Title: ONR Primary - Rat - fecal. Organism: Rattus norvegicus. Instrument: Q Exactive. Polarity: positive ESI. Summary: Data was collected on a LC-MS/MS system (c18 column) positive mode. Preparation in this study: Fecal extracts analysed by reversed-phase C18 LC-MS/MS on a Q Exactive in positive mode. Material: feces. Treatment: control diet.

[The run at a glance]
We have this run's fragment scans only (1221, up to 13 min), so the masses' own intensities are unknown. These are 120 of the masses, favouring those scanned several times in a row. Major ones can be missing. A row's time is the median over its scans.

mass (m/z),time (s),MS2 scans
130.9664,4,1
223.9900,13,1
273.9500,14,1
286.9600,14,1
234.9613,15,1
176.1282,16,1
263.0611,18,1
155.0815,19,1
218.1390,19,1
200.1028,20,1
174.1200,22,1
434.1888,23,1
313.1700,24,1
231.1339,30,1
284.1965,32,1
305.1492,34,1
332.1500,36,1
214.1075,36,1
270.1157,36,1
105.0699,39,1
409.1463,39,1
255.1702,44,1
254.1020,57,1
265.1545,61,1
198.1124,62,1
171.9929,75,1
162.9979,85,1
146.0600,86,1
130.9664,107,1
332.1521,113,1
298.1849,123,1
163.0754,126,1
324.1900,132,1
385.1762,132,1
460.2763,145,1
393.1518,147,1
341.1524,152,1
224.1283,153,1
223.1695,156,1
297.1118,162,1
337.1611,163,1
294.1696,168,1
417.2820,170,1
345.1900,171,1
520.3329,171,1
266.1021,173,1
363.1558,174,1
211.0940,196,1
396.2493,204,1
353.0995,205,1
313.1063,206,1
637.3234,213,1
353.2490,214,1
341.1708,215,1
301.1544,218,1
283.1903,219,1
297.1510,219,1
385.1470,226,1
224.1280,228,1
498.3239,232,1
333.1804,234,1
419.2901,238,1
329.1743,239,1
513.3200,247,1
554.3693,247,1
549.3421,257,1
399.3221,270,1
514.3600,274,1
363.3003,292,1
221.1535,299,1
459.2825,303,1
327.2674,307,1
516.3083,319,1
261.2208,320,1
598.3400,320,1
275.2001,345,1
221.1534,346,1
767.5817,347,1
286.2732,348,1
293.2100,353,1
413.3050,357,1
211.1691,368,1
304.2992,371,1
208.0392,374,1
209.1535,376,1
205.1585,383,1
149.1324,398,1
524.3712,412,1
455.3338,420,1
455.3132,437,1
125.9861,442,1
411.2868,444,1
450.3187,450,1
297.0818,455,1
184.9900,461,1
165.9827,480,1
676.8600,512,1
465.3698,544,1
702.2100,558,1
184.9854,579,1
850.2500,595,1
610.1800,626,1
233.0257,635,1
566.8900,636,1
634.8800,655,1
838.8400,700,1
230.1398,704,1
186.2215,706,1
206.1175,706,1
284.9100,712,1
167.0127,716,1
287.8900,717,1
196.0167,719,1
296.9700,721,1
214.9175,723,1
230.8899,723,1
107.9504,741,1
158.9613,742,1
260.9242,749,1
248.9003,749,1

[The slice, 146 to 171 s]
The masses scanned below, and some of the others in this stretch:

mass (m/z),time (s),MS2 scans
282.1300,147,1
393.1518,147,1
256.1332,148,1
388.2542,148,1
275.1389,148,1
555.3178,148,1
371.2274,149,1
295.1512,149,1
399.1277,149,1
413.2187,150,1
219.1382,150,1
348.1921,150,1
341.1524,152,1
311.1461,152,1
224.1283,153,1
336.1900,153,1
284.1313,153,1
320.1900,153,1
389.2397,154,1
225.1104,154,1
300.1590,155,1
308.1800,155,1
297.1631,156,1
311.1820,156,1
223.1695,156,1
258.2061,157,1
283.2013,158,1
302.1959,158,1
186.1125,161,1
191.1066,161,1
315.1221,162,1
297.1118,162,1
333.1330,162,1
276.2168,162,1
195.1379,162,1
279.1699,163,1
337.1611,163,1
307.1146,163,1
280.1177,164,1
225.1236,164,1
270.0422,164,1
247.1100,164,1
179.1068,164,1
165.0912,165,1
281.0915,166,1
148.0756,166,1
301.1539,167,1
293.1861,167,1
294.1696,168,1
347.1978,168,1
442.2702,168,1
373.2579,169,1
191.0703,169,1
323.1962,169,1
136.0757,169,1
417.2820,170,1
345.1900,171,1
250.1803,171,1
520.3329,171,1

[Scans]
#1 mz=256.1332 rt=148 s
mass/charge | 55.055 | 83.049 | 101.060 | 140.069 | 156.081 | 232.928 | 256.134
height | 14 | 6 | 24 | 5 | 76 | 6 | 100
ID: Assigned ions: 156.081 C11H10N+, 101.060 C5H9O2+, 83.049 C5H7O+, 55.055 C4H7+. C16H18NO2+; most likely C16H18NO2 as [M]+. No structure assigned. Confidence 0.95.
Structure candidates for C16H18NO2 [M]+, most likely first: 0.18 O=C(O)CCCC[n+]1ccc(-c2ccccc2)cc1 (in silico); 0.03 O=C(O)CCCC[n+]1cccc(-c2ccccc2)c1 (in silico); 0.79 something else

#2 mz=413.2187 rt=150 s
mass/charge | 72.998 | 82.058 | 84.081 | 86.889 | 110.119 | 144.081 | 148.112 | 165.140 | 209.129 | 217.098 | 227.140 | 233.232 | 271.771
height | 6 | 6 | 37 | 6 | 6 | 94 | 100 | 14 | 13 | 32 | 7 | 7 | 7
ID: Peaks explained: 148.112 C10H14N+, 144.081 C10H10N+. Ion formula probably C22H29N4O4+. Confidence 0.58.

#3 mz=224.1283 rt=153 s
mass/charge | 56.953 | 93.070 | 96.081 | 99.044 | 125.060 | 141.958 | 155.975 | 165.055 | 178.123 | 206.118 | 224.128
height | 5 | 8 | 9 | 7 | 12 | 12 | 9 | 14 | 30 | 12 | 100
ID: Composition C12H18NO3+; not identified further. Confidence 0.98.

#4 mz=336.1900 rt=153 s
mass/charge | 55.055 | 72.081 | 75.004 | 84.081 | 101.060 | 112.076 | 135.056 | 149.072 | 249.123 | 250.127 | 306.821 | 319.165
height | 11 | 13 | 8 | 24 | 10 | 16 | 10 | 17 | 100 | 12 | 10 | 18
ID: Fragments: 319.165 C17H23N2O4+, 249.123 C13H17N2O3+, 149.072 C8H9N2O+, 84.081 C5H10N+. Composition C17H26N3O4+; not identified further. Confidence 0.97.

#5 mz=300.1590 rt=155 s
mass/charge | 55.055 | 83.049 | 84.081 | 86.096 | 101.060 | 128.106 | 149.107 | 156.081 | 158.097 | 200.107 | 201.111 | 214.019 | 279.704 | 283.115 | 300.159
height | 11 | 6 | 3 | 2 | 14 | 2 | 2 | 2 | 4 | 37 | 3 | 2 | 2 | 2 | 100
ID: Fragment formulas: 200.107 C13H14NO+, 101.060 C5H9O2+, 83.049 C5H7O+, 55.055 C4H7+. Composition C18H22NO3+; not identified further. Confidence 0.99.

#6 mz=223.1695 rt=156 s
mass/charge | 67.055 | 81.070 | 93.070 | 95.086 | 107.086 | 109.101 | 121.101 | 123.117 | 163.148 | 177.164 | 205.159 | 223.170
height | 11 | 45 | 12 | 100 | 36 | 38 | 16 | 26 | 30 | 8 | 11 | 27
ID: Assigned ions: 109.101 C8H13+, 95.086 C7H11+, 81.070 C6H9+. Composition C14H23O2+; not identified further. Confidence 1.00.

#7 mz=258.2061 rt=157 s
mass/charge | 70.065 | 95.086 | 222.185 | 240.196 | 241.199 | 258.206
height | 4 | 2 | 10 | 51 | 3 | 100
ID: C14H28NO3+; most likely C14H27NO3 as [M+H]+. No structure assigned. Confidence 0.95.
Structure candidates for C14H27NO3 [M+H]+, most likely first: 0.21 CC1NC(CCCCCCCC(=O)O)CCC1O; 0.79 something else

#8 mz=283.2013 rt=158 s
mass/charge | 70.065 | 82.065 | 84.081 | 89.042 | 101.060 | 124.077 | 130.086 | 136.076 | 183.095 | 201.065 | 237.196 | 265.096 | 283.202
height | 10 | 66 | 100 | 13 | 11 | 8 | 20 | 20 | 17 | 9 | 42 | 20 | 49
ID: Assigned product ions: 237.196 C14H25N2O+, 136.076 C8H10NO+, 84.081 C5H10N+, 82.065 C5H8N+. Composition C15H27N2O3+; not identified further. Confidence 0.99.

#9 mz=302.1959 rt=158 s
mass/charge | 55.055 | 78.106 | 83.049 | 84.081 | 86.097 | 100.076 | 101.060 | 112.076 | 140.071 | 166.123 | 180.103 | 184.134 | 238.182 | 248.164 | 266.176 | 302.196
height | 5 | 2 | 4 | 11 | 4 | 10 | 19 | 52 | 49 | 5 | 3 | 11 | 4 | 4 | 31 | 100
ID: Peaks explained: 266.176 C15H24NO3+, 140.071 C7H10NO2+, 112.076 C6H10NO+. C15H28NO5+; most likely C15H27NO5 as [M+H]+. No structure assigned. Confidence 0.93. Class: Fatty Acyls.

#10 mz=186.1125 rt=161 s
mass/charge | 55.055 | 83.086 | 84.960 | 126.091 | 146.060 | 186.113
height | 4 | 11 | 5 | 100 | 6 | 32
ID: Fragments: 126.091 C7H12NO+, 83.086 C6H11+, 55.055 C4H7+. Composition C9H16NO3+; not identified further. Confidence 0.99.

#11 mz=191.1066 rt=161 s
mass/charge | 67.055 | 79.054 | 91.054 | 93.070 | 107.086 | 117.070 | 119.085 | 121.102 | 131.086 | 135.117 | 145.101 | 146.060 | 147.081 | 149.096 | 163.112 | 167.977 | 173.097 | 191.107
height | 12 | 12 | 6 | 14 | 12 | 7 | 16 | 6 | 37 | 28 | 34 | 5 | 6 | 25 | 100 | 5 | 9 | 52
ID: Fragment formulas: 163.112 C11H15O+, 149.096 C10H13O+, 145.101 C11H13+, 135.117 C10H15+, 131.086 C10H11+, 119.085 C9H11+. Composition C12H15O2+; not identified further. Confidence 1.00.

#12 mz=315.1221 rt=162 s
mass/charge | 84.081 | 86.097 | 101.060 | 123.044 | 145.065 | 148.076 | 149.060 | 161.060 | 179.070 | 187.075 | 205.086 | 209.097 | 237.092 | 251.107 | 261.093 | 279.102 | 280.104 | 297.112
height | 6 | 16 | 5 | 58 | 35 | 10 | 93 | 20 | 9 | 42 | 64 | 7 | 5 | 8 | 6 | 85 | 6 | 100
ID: Assigned product ions: 297.112 C18H17O4+, 279.102 C18H15O3+, 205.086 C12H13O3+, 149.060 C9H9O2+. Formula only (level 4): C18H18O5, [M+H]+.

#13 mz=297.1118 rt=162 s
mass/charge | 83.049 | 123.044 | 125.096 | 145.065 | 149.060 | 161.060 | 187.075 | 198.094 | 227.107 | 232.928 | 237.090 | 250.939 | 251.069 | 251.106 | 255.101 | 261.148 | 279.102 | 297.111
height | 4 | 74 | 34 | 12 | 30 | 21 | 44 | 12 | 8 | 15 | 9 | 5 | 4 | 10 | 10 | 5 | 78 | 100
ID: Elutes with scan 12, and the two masses fit one molecule, C18H18O5, as [M+H]+ there and [M+H-H2O]+ here. So this ion is probably C18H17O4+.

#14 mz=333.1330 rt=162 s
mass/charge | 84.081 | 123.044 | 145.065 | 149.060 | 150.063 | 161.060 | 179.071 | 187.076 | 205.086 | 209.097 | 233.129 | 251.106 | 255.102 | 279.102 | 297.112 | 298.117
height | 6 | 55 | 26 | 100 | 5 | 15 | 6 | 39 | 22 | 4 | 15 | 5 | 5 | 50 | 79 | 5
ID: Composition C18H21O6+; not identified further. Confidence 1.00.

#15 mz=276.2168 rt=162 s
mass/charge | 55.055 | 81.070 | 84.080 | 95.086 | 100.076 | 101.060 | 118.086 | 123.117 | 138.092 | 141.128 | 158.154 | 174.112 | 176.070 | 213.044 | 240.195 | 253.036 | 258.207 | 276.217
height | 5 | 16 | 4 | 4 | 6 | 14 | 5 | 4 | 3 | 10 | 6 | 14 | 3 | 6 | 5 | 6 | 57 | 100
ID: Assigned ions: 258.207 C14H28NO3+, 101.060 C5H9O2+, 81.070 C6H9+. C14H30NO4+; most likely C14H29NO4 as [M+H]+. No structure assigned. Confidence 0.83.

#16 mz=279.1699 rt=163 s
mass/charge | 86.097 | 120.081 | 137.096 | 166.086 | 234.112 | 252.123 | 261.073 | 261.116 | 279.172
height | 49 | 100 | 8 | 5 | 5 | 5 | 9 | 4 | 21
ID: C15H22N2O3, [M+H]+: H-Phe-Leu-OH or an isomer (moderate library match). CC(C)CC(NC(=O)C(N)Cc1ccccc1)C(=O)O Could also be H-Leu-Phe-OH (CC(C)CC(N)C(=O)NC(Cc1ccccc1)C(=O)O).

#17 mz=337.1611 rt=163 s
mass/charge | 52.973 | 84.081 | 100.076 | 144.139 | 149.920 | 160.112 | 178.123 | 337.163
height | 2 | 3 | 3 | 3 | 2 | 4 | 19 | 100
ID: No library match. Ranked ion formulas (unconfirmed): C13H25N2O8+ 0.29; C14H29N2O3S2+ 0.12. Fragments with one fitting formula: 144.139 C8H18NO+, 100.076 C5H10NO+, 84.081 C5H10N+.

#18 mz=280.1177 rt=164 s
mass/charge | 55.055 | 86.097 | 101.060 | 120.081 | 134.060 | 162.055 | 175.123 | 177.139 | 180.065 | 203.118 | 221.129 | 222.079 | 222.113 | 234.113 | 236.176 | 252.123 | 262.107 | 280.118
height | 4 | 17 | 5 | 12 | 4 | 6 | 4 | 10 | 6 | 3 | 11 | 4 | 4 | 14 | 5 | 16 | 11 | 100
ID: Assigned ions: 252.123 C13H18NO4+, 86.097 C5H12N+. Composition C14H18NO5+; not identified further. Confidence 0.98.

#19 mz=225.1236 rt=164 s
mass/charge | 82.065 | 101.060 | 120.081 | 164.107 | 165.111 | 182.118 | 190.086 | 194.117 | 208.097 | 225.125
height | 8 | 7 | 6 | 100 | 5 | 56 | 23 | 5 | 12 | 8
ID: Fragments: 208.097 C11H14NO3+, 190.086 C11H12NO2+, 182.118 C10H16NO2+, 164.107 C10H14NO+, 101.060 C5H9O2+, 82.065 C5H8N+. C11H17N2O3+; most likely C11H16N2O3 as [M+H]+. No structure assigned. Confidence 0.86.

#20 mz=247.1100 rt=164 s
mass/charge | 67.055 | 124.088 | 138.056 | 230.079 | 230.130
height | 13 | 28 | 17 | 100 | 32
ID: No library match. No confident formula. Fragments with one fitting formula: 138.056 C7H8NO2+, 67.055 C5H7+.

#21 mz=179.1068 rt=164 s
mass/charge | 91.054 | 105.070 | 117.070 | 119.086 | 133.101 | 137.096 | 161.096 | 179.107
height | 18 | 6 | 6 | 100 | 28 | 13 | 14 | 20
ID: Fragments: 161.096 C11H13O+, 137.096 C9H13O+, 133.101 C10H13+, 119.086 C9H11+, 117.070 C9H9+, 91.054 C7H7+. Level 3: related to the [M+H-H2O]+ ion of 3-hydroxy-4,6-nonadienoic acid, CCC=CC=CC(O)CC(=O)O, with +C2H2 (+26.0157 Da). Ion formula C11H15O2+. Most simply C2H2 more (two carbons and a double bond), position undetermined. The link is tentative.

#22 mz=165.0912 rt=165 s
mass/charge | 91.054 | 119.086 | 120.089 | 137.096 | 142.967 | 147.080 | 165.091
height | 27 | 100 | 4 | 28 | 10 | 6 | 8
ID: Assigned product ions: 147.080 C10H11O+, 137.096 C9H13O+, 119.086 C9H11+, 91.054 C7H7+. Composition C10H13O2+; not identified further. Confidence 1.00.

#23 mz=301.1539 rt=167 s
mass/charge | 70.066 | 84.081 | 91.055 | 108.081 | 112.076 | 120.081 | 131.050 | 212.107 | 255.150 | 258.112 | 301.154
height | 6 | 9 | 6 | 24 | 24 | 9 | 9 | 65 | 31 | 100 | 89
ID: Fragments: 258.112 C15H16NO3+, 212.107 C14H14NO+. Composition C17H21N2O3+; not identified further. Confidence 0.98.

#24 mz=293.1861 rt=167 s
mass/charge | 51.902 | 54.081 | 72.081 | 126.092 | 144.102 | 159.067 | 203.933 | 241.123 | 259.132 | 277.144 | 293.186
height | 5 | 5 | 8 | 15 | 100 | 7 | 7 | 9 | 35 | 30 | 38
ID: Assigned ions: 144.102 C7H14NO2+, 126.092 C7H12NO+, 72.081 C4H10N+. C16H25N2O3+; most likely C16H24N2O3 as [M+H]+. No structure assigned. Confidence 0.76.
Structure candidates for C16H24N2O3 [M+H]+, most likely first: 0.13 Cc1cccc(C)c1NC(=O)C1C(O)CCCN1CCO (in silico); 0.06 Cc1cccc(C)c1NC(=O)C1CC(O)CCN1CCO (in silico); 0.81 something else

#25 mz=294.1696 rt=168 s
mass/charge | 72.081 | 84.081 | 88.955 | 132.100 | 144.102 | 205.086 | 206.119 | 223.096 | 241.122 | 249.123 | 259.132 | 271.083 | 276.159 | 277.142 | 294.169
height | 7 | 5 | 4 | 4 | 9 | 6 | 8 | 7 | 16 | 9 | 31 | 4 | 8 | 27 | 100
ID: Fragments: 259.132 C16H19O3+, 241.122 C16H17O2+. Composition C16H24NO4+; not identified further. Confidence 0.96.

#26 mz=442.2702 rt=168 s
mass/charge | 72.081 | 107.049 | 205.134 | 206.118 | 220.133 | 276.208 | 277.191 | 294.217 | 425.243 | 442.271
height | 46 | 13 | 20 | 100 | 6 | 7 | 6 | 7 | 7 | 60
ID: Fragment formulas: 206.118 C12H16NO2+, 205.134 C12H17N2O+, 72.081 C4H10N+. C25H36N3O4+; most likely C25H35N3O4 as [M+H]+. No structure assigned. Confidence 0.96. Class: Phenols.
Structure candidates for C25H35N3O4 [M+H]+, most likely first: 0.17 NCCCCN(CCCNC(=O)CCc1ccc(O)cc1)C(=O)CCc1ccc(O)cc1 (in silico); 0.03 O=C(CCc1ccc(O)cc1)NCCCCNCCCNC(=O)CCc1ccc(O)cc1 (in silico); 0.80 something else

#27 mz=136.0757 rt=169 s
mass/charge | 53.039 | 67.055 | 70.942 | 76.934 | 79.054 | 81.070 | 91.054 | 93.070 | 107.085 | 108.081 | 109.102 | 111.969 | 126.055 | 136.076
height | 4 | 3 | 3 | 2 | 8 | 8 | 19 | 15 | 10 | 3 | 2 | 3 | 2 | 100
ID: Fragments: 93.070 C7H9+, 91.054 C7H7+, 79.054 C6H7+. Composition C8H10NO+; not identified further. Confidence 1.00.

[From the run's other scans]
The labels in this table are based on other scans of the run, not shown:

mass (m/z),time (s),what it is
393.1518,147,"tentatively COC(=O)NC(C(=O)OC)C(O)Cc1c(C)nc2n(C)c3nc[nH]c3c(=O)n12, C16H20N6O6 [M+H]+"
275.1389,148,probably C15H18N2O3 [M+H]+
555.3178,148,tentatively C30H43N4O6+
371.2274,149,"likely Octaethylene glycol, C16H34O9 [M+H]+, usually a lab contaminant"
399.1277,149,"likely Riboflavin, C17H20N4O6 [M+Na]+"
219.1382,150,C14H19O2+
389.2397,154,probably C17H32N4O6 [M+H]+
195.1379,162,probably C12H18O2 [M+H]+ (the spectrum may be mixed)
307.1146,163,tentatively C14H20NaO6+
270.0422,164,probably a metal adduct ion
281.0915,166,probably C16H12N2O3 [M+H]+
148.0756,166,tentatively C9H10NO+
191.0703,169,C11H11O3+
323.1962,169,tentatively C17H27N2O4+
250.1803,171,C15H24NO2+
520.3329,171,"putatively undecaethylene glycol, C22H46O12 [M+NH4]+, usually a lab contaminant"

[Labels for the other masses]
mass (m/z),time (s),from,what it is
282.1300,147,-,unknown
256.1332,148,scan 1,probably C16H18NO2 [M]+
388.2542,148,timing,"probably [M+NH4]+ of the molecule that gives 371.2274 (likely Octaethylene glycol), usually a lab contaminant"
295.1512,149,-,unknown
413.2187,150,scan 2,tentatively C22H29N4O4+
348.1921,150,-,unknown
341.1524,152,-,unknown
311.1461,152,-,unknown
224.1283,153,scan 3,C12H18NO3+
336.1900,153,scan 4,C17H26N3O4+
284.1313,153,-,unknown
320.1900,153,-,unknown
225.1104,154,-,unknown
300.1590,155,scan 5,C18H22NO3+
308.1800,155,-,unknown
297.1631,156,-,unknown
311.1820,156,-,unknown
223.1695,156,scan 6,C14H23O2+
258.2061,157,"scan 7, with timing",probably [M+H-H2O]+ of the molecule that gives 276.2168 (C14H29NO4)
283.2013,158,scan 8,C15H27N2O3+
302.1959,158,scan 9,probably C15H27NO5 [M+H]+
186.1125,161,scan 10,C9H16NO3+
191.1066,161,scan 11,C12H15O2+
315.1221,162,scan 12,probably C18H18O5 [M+H]+
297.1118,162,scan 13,C18H17O4+
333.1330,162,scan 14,C18H21O6+
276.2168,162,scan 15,probably C14H29NO4 [M+H]+
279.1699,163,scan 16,"tentatively H-Phe-Leu-OH or an isomer, C15H22N2O3 [M+H]+"
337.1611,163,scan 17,unknown
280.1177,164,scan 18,C14H18NO5+
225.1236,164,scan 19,probably C11H16N2O3 [M+H]+
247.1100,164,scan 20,unknown
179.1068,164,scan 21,C11H15O2+
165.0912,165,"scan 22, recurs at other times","C10H13O2+ (perhaps background, or a peak's tail)"
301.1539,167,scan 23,C17H21N2O3+
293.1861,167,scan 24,probably C16H24N2O3 [M+H]+
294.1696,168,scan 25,C16H24NO4+
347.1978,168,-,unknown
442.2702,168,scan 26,probably C25H35N3O4 [M+H]+
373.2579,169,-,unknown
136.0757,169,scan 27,C8H10NO+
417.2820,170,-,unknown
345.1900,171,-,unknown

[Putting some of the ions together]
- At 149 s, 2 masses probably come from one molecule, likely Octaethylene glycol (C16H34O9), usually a lab contaminant: 371.2274 [M+H]+ and 388.2542 [M+NH4]+.
- At 162 s, 2 masses probably come from one molecule, C14H29NO4: 276.2168 [M+H]+ and 258.2061 [M+H-H2O]+.